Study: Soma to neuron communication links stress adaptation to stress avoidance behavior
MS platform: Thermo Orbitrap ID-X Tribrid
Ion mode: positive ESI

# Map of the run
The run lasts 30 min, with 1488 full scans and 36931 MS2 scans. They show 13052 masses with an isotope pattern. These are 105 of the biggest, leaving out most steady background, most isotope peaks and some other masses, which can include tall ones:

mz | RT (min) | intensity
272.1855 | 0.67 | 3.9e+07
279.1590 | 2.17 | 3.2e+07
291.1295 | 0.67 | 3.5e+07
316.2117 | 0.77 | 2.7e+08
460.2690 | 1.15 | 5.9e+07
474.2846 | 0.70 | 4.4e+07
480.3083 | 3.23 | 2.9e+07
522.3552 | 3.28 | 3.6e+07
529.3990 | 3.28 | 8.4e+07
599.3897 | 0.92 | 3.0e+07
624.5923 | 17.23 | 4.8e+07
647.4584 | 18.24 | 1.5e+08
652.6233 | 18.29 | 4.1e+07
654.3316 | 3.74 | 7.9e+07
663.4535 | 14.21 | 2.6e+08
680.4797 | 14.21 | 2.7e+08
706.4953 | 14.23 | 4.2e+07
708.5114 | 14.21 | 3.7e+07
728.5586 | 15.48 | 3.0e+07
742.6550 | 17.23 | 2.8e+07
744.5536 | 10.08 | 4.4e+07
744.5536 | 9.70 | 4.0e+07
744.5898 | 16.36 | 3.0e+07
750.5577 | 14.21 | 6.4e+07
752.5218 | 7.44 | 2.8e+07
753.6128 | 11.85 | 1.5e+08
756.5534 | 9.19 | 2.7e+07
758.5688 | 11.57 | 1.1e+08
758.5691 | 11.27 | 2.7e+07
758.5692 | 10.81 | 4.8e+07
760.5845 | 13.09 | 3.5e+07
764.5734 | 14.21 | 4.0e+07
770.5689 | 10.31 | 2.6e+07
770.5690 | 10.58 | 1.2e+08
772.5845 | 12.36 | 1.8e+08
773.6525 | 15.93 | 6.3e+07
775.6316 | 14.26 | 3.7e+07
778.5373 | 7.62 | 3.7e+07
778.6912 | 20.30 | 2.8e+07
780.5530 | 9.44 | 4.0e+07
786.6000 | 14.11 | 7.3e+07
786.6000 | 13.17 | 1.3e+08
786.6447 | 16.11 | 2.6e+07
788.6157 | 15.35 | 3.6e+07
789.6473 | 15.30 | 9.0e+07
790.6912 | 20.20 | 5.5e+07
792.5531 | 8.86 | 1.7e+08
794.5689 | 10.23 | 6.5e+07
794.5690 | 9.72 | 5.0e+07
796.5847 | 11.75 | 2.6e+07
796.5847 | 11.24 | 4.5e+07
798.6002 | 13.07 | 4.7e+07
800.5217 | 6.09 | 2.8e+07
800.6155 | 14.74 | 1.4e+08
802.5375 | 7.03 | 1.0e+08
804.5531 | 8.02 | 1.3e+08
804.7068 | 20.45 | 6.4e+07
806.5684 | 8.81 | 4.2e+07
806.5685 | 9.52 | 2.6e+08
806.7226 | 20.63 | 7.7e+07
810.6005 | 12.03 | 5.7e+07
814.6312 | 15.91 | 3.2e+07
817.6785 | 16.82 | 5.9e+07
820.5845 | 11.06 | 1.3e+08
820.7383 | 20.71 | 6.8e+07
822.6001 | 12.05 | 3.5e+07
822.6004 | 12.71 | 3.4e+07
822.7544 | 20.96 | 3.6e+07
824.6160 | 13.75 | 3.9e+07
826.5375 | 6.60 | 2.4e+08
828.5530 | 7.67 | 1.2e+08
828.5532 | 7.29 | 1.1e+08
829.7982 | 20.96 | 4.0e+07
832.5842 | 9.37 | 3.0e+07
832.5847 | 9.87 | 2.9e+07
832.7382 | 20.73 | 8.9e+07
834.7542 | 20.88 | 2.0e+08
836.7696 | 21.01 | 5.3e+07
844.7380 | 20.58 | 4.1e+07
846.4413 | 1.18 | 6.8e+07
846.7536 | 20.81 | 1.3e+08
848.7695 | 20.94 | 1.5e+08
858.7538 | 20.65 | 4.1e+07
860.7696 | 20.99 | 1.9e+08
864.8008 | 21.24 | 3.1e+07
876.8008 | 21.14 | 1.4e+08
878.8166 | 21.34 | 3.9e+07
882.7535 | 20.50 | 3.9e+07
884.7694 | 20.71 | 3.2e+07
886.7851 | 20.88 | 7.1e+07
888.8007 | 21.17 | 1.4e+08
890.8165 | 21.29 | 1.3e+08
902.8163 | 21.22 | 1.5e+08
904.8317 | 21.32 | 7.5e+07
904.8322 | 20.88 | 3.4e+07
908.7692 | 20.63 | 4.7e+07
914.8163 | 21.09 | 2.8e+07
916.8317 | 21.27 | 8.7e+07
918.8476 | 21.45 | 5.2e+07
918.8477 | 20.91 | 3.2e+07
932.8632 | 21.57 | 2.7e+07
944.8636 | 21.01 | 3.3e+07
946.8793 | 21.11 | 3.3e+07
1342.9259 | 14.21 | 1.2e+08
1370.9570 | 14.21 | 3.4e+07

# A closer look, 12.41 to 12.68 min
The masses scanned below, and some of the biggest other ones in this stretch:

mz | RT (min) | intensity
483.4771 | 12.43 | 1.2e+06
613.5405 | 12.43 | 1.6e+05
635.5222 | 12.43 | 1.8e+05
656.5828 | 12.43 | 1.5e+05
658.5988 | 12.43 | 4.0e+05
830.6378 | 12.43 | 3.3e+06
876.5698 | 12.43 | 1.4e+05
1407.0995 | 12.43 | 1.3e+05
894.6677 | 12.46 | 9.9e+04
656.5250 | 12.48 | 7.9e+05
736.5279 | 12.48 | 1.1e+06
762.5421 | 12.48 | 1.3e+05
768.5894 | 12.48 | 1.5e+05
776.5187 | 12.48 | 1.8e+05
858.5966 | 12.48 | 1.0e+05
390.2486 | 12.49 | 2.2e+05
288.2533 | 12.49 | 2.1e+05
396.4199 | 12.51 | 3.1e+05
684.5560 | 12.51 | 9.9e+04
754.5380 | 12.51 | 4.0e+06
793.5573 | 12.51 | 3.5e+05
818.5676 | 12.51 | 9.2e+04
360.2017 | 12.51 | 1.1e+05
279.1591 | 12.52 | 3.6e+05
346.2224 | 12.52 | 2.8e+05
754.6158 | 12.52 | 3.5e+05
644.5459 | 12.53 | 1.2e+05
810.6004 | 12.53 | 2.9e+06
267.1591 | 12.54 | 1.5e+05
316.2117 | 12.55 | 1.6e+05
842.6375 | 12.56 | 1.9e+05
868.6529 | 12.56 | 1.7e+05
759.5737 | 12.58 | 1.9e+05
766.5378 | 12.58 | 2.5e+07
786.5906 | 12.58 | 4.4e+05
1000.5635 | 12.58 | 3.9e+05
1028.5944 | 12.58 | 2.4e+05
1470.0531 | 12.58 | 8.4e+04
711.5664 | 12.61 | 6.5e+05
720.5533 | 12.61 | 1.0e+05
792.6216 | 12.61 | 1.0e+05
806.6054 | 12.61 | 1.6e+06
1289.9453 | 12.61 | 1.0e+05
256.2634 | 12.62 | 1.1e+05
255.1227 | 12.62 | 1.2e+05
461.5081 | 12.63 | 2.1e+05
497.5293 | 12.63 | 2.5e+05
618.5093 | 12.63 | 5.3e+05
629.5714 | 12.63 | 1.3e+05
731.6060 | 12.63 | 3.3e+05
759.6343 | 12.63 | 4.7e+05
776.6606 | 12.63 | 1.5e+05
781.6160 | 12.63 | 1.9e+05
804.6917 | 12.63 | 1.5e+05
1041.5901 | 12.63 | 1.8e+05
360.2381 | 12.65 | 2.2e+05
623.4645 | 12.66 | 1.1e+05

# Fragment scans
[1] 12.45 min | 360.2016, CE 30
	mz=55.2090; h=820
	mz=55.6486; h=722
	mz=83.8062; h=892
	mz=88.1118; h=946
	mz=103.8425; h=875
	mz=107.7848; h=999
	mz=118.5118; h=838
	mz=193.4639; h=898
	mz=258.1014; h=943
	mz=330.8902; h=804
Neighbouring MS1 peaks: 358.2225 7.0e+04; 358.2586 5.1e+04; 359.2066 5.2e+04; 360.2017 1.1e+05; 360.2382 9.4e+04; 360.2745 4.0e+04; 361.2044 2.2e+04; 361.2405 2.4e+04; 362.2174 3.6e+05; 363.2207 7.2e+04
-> Best ion formula, uncertain: C17H30NO7+. This ion alone may not settle the call. Much of the strong signal is not assigned to this ion. The spectrum may be mixed.

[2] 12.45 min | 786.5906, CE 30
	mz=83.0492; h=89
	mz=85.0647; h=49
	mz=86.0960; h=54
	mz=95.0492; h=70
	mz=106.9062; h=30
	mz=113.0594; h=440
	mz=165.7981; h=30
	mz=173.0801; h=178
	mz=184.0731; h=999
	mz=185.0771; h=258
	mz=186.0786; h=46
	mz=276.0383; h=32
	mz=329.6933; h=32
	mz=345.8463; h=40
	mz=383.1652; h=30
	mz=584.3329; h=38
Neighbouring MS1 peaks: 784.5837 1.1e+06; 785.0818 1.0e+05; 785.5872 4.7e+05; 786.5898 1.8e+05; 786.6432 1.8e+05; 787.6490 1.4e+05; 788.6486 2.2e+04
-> Low-mass fragments fit 113.0594 C6H9O2+, 95.0492 C6H7O+, 86.0960 C5H12N+, 83.0492 C5H7O+.

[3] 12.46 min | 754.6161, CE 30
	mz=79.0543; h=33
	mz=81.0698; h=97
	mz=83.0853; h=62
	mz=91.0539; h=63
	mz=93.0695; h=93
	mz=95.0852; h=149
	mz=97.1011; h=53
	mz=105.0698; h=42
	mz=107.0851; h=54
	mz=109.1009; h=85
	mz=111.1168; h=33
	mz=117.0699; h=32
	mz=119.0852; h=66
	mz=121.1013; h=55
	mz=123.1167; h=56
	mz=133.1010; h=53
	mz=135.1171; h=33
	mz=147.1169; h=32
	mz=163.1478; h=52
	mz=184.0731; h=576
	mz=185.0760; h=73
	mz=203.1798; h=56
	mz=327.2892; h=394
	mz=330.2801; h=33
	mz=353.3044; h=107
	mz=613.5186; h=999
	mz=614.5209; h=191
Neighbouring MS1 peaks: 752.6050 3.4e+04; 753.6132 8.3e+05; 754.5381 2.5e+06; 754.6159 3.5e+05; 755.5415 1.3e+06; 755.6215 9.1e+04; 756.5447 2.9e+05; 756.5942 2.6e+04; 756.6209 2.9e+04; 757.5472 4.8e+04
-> Low-mass fragments fit 163.1478 C12H19+, 133.1010 C10H13+, 123.1167 C9H15+, 121.1013 C9H13+, 119.0852 C9H11+, 109.1009 C8H13+, 107.0851 C8H11+, 97.1011 C7H13+, 95.0852 C7H11+, 93.0695 C7H9+, 91.0539 C7H7+, 83.0853 C6H11+, 81.0698 C6H9+. The spectrum may be mixed.

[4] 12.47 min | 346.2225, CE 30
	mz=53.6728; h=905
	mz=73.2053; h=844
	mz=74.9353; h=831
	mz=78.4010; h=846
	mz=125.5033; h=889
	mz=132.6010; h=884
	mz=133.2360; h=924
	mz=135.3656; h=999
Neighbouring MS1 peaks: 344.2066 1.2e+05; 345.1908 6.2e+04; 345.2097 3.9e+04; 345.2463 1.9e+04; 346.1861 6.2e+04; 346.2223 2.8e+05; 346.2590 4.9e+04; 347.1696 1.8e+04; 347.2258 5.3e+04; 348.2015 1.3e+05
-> Best ion formula, uncertain: C17H32NO6+. A better scan would help confirm this. Much of the strong signal is not assigned to this ion.

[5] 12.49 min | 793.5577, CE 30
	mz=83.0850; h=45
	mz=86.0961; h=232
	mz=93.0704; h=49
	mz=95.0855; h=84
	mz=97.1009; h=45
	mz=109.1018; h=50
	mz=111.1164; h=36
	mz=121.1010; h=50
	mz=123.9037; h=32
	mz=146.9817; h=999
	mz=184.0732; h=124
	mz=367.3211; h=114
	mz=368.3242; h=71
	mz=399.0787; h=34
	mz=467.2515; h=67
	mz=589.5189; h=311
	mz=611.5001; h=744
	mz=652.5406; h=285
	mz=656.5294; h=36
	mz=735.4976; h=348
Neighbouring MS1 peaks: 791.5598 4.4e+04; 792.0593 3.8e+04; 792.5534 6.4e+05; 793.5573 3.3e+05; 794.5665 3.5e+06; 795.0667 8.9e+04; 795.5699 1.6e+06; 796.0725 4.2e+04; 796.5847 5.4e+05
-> Best ion formula, uncertain: C45H79NO8P+. Likely class: Glycerophospholipids. The selected precursor is its M+1 isotope peak.

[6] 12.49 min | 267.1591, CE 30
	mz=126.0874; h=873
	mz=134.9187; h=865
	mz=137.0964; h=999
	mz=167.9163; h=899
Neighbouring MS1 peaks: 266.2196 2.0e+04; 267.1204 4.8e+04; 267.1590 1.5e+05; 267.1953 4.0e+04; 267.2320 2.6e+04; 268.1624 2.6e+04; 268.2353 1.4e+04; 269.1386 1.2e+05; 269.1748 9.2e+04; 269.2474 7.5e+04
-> Best ion formula, uncertain: C15H23O4+. Much of the strong signal is not assigned to this ion.

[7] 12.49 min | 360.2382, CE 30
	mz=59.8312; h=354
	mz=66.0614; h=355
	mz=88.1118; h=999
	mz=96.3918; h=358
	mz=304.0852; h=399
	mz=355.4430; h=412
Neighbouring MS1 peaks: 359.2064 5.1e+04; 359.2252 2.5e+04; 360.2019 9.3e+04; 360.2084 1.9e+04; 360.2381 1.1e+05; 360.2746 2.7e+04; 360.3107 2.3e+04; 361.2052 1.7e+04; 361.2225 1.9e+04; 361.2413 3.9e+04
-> Best ion formula, uncertain: C18H34NO6+. This ion alone may not settle the call. Much of the strong signal is not assigned to this ion. The spectrum may be mixed.

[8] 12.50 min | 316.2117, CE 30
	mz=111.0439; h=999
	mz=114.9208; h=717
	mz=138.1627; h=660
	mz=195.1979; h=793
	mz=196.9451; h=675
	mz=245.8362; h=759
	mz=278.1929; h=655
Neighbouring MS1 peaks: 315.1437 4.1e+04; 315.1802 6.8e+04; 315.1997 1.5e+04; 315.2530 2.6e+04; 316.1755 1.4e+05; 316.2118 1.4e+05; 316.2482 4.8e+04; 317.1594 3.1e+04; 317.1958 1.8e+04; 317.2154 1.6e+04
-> Best ion formula, uncertain: C16H30NO5+. A better scan would help confirm this. Much of the strong signal is not assigned to this ion. The spectrum may be mixed.

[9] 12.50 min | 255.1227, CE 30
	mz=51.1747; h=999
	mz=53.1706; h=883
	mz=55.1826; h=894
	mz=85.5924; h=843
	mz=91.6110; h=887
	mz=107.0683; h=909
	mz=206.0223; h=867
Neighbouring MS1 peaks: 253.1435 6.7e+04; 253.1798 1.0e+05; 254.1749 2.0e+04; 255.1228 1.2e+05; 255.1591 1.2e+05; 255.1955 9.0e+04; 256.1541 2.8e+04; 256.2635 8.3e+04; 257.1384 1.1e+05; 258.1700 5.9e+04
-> Best ion formula, uncertain: C13H19O5+. This ion alone may not settle the call. Much of the strong signal is not assigned to this ion. The spectrum may be mixed.

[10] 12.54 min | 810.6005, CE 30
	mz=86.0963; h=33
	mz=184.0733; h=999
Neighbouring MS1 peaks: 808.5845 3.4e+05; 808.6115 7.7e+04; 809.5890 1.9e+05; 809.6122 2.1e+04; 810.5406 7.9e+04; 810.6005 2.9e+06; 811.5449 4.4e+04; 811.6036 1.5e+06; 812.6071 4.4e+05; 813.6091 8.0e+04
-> C46H85NO8P+; most likely C46H84NO8P as [M+H]+. No structure assigned. Likely class: Glycerophospholipids.
Peak formulas, by exact mass: 184.0733: C5H15NO4P+

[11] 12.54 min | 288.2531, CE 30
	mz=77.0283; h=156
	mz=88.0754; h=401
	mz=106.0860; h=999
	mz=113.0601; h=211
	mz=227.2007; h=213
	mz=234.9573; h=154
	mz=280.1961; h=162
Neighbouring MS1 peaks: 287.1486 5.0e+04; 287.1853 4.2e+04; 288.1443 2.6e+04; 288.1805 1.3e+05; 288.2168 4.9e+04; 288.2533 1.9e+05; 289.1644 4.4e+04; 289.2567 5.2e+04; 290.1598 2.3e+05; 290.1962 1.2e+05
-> Lauryl diethanolamide, CCCCCCCCCCCC(=O)N(CCO)CCO or a close isomer (C16H33NO3, [M+H]+). Likely class: Fatty Acyls.
Possible structures for C16H33NO3 [M+H]+ (probability): Lauryl diethanolamide, CCCCCCCCCCCC(=O)N(CCO)CCO: 0.15 | not listed: 0.85
Peak formulas, by exact mass: 88.0754: C4H10NO+ | 106.0860: C4H12NO2+ | 113.0601: C6H9O2+ | 227.2007: C14H27O2+

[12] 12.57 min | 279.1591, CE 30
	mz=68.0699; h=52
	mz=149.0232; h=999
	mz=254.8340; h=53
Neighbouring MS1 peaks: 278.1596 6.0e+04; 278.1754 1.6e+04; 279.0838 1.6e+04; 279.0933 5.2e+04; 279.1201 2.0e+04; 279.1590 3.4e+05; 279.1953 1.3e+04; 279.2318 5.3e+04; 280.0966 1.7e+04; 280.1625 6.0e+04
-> The ion is C16H23O4+. Likely class: Benzene and substituted derivatives.
Possible structures for C16H22O4 [M+H]+ (probability): Dibutyl phthalate, CCCCOC(=O)c1ccccc1C(=O)OCCCC: 0.26 | Diisobutyl phthalate, CC(C)COC(=O)c1ccccc1C(=O)OCC(C)C: 0.06 | Octyl hydrogen phthalate, CCCCCCCCOC(=O)c1ccccc1C(=O)O: 0.05 | not listed: 0.63
Peak formulas, by exact mass: 149.0232: C8H5O3+

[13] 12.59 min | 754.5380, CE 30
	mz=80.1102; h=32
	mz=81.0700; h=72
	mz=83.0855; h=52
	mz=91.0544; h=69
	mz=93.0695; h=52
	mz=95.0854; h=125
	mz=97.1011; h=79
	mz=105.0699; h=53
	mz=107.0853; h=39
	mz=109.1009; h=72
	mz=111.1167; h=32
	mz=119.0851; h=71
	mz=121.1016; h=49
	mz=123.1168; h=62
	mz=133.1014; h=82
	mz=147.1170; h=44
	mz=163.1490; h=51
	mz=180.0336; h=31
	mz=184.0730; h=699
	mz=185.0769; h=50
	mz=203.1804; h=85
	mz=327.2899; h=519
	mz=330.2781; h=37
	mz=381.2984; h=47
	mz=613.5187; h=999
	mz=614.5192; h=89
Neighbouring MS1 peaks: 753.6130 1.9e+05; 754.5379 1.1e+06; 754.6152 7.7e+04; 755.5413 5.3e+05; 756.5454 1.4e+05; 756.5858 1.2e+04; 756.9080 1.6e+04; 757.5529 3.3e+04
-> The ion is C42H77NO8P+. Likely class: Glycerophospholipids.
Peak formulas, by exact mass: 81.0700: C6H9+ | 83.0855: C6H11+ | 91.0544: C7H7+ | 93.0695: C7H9+ | 95.0854: C7H11+ | 97.1011: C7H13+ | 105.0699: C8H9+ | 109.1009: C8H13+ | 119.0851: C9H11+ | 121.1016: C9H13+ | 123.1168: C9H15+ | 133.1014: C10H13+ | 147.1170: C11H15+ | 184.0730: C5H15NO4P+ | 381.2984: C23H41O4+ | 613.5187: C40H69O4+

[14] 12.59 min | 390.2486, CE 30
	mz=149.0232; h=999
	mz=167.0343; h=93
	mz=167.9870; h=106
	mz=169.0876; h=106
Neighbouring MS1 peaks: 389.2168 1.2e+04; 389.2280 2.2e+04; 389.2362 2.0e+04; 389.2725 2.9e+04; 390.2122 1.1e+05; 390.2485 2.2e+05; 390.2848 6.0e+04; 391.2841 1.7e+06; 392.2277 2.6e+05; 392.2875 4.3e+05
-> Best ion formula, uncertain: C19H36NO7+. This ion alone may not settle the call.
Peak formulas, by exact mass: 149.0232: C8H5O3+ | 167.0343: C8H7O4+ | 169.0876: C12H11N+•

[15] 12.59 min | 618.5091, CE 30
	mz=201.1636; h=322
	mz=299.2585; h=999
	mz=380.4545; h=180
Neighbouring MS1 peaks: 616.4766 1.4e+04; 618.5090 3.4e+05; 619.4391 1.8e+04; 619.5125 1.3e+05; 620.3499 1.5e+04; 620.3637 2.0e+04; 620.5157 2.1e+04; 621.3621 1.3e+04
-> Best ion formula, uncertain: C38H68NO5+.

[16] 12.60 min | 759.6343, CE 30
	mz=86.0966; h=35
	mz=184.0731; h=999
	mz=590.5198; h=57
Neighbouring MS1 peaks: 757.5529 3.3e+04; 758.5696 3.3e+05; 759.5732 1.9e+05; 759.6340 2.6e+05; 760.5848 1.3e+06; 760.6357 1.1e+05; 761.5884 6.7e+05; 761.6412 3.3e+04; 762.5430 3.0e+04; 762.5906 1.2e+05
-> SM 38:1;O2, C43H87N2O6P, [M+H]+; sphingomyelin by its class-specific fragments. Sum composition; the individual chains are not resolved.
Peak formulas, by exact mass: 184.0731: C5H15NO4P+

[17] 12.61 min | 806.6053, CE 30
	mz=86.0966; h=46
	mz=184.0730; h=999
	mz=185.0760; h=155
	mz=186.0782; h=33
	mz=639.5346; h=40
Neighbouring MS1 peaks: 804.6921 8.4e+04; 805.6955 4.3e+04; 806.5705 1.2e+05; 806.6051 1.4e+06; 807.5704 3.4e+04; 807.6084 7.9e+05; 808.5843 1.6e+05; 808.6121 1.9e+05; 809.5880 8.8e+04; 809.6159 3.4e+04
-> C47H85NO7P+; most likely C47H84NO7P as [M+H]+. No structure assigned. Likely class: Glycerophospholipids.
Peak formulas, by exact mass: 86.0966: C5H12N+ | 184.0730: C5H15NO4P+

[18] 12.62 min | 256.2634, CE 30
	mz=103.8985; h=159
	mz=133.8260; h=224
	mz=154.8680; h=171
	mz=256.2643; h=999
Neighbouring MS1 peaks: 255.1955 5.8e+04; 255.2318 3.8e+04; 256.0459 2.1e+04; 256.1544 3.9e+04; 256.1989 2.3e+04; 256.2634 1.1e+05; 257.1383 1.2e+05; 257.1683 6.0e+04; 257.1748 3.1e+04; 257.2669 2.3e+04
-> The ion is C16H34NO+. May be an in-source fragment.

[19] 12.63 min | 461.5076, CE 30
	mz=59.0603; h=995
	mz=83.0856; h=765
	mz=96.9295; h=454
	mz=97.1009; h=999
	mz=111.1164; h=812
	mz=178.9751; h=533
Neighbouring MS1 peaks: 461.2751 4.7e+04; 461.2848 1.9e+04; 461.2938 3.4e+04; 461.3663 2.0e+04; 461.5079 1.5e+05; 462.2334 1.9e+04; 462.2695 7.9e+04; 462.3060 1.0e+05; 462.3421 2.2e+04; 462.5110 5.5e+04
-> Best ion formula, uncertain: C33H65+. The spectrum may be mixed.
Peak formulas, by exact mass: 83.0856: C6H11+ | 97.1009: C7H13+ | 111.1164: C8H15+

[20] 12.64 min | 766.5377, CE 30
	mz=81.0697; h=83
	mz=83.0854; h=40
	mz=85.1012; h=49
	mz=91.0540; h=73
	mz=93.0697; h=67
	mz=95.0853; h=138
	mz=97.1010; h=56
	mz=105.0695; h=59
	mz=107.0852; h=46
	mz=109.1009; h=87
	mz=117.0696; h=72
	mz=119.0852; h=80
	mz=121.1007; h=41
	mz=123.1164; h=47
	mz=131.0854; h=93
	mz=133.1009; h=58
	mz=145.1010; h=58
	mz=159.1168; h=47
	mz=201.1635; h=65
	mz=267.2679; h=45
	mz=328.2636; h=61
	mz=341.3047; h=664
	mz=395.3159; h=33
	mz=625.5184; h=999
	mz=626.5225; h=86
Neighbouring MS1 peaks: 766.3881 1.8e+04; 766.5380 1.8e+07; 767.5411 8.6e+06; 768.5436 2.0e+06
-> Lipid: PE 38:5 (C43H76NO8P, [M+H]+). Sum composition; the individual chains are not resolved.
Peak formulas, by exact mass: 81.0697: C6H9+ | 85.1012: C6H13+ | 91.0540: C7H7+ | 93.0697: C7H9+ | 95.0853: C7H11+ | 97.1010: C7H13+ | 105.0695: C8H9+ | 107.0852: C8H11+ | 109.1009: C8H13+ | 117.0696: C9H9+ | 119.0852: C9H11+ | 121.1007: C9H13+ | 123.1164: C9H15+ | 131.0854: C10H11+ | 133.1009: C10H13+ | 145.1010: C11H13+ | 159.1168: C12H15+ | 201.1635: C15H21+ | 267.2679: C18H35O+ | 328.2636: C22H34NO+ | 341.3047: C21H41O3+ | 625.5184: C41H69O4+

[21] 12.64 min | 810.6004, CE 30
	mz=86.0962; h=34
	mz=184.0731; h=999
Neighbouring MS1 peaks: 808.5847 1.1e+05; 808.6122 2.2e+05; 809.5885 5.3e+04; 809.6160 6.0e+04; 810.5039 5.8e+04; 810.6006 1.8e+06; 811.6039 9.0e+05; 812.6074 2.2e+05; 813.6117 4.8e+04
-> C46H85NO8P+; most likely C46H84NO8P as [M+H]+. No structure assigned. Likely class: Glycerophospholipids.
Peak formulas, by exact mass: 184.0731: C5H15NO4P+

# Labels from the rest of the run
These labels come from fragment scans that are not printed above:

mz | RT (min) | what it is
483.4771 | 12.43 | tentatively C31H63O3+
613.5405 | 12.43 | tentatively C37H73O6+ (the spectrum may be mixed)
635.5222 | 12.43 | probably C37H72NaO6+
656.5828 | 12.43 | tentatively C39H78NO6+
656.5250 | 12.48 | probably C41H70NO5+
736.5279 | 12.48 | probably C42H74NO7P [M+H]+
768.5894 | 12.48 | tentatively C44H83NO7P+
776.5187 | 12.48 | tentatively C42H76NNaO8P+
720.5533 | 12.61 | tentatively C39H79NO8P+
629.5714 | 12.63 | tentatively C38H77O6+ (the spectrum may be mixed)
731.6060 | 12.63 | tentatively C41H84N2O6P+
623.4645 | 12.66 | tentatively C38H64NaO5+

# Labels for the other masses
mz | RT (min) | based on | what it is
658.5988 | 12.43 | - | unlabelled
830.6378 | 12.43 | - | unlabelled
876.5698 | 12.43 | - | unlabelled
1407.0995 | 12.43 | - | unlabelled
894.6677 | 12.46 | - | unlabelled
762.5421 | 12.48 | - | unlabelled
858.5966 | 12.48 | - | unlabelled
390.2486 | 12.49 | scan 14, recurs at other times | tentatively C19H36NO7+ (perhaps background, or a peak's tail)
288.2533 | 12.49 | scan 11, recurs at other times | Lauryl diethanolamide or an isomer, C16H33NO3 [M+H]+, usually a lab contaminant (perhaps background, or a peak's tail)
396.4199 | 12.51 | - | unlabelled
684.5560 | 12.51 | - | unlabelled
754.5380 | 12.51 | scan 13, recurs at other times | C42H77NO8P+ (perhaps background, or a peak's tail)
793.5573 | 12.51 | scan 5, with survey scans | probably an isotope peak of 792.5533
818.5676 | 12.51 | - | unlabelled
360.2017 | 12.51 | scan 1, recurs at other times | tentatively C17H30NO7+ (the spectrum may be mixed) (perhaps background, or a peak's tail)
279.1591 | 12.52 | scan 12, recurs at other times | C16H23O4+ (perhaps background, or a peak's tail)
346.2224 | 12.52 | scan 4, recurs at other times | tentatively C17H32NO6+ (the spectrum may be mixed) (perhaps background, or a peak's tail)
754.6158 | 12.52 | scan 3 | unlabelled
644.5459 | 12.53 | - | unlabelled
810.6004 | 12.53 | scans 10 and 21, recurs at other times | probably C46H84NO8P [M+H]+ (perhaps background, or a peak's tail)
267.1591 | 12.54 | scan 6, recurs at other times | tentatively C15H23O4+ (the spectrum may be mixed) (perhaps background, or a peak's tail)
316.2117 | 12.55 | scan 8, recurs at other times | tentatively C16H30NO5+ (the spectrum may be mixed) (perhaps background, or a peak's tail)
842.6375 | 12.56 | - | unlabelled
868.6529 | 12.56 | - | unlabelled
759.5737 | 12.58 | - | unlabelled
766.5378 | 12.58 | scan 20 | PE 38:5, C43H76NO8P [M+H]+
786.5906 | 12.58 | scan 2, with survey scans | probably an isotope peak of 784.5845
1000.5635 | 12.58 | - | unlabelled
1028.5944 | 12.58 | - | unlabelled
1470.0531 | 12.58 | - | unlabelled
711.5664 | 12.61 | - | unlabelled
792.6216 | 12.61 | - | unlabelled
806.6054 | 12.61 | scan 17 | probably C47H84NO7P [M+H]+
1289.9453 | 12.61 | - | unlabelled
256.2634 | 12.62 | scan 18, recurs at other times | probably C16H34NO+ (perhaps background, or a peak's tail)
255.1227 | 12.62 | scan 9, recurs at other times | tentatively C13H19O5+ (the spectrum may be mixed) (perhaps background, or a peak's tail)
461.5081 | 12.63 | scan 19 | tentatively C33H65+ (the spectrum may be mixed)
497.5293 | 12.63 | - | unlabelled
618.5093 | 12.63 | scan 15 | tentatively C38H68NO5+
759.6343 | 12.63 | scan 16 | SM 38:1;O2, C43H87N2O6P [M+H]+
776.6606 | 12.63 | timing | probably [M+NH4]+ of the molecule that gives 759.6343 (SM 38:1;O2)
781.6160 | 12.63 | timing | probably [M+Na]+ of the molecule that gives 759.6343 (SM 38:1;O2)
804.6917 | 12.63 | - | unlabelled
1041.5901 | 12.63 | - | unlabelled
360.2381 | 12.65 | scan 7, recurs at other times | tentatively C18H34NO6+ (the spectrum may be mixed) (perhaps background, or a peak's tail)

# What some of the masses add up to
- At 12.63 min, 3 masses probably come from one molecule, SM 38:1;O2 (C43H87N2O6P): 759.6343 [M+H]+, 781.6160 [M+Na]+ and 776.6606 [M+NH4]+.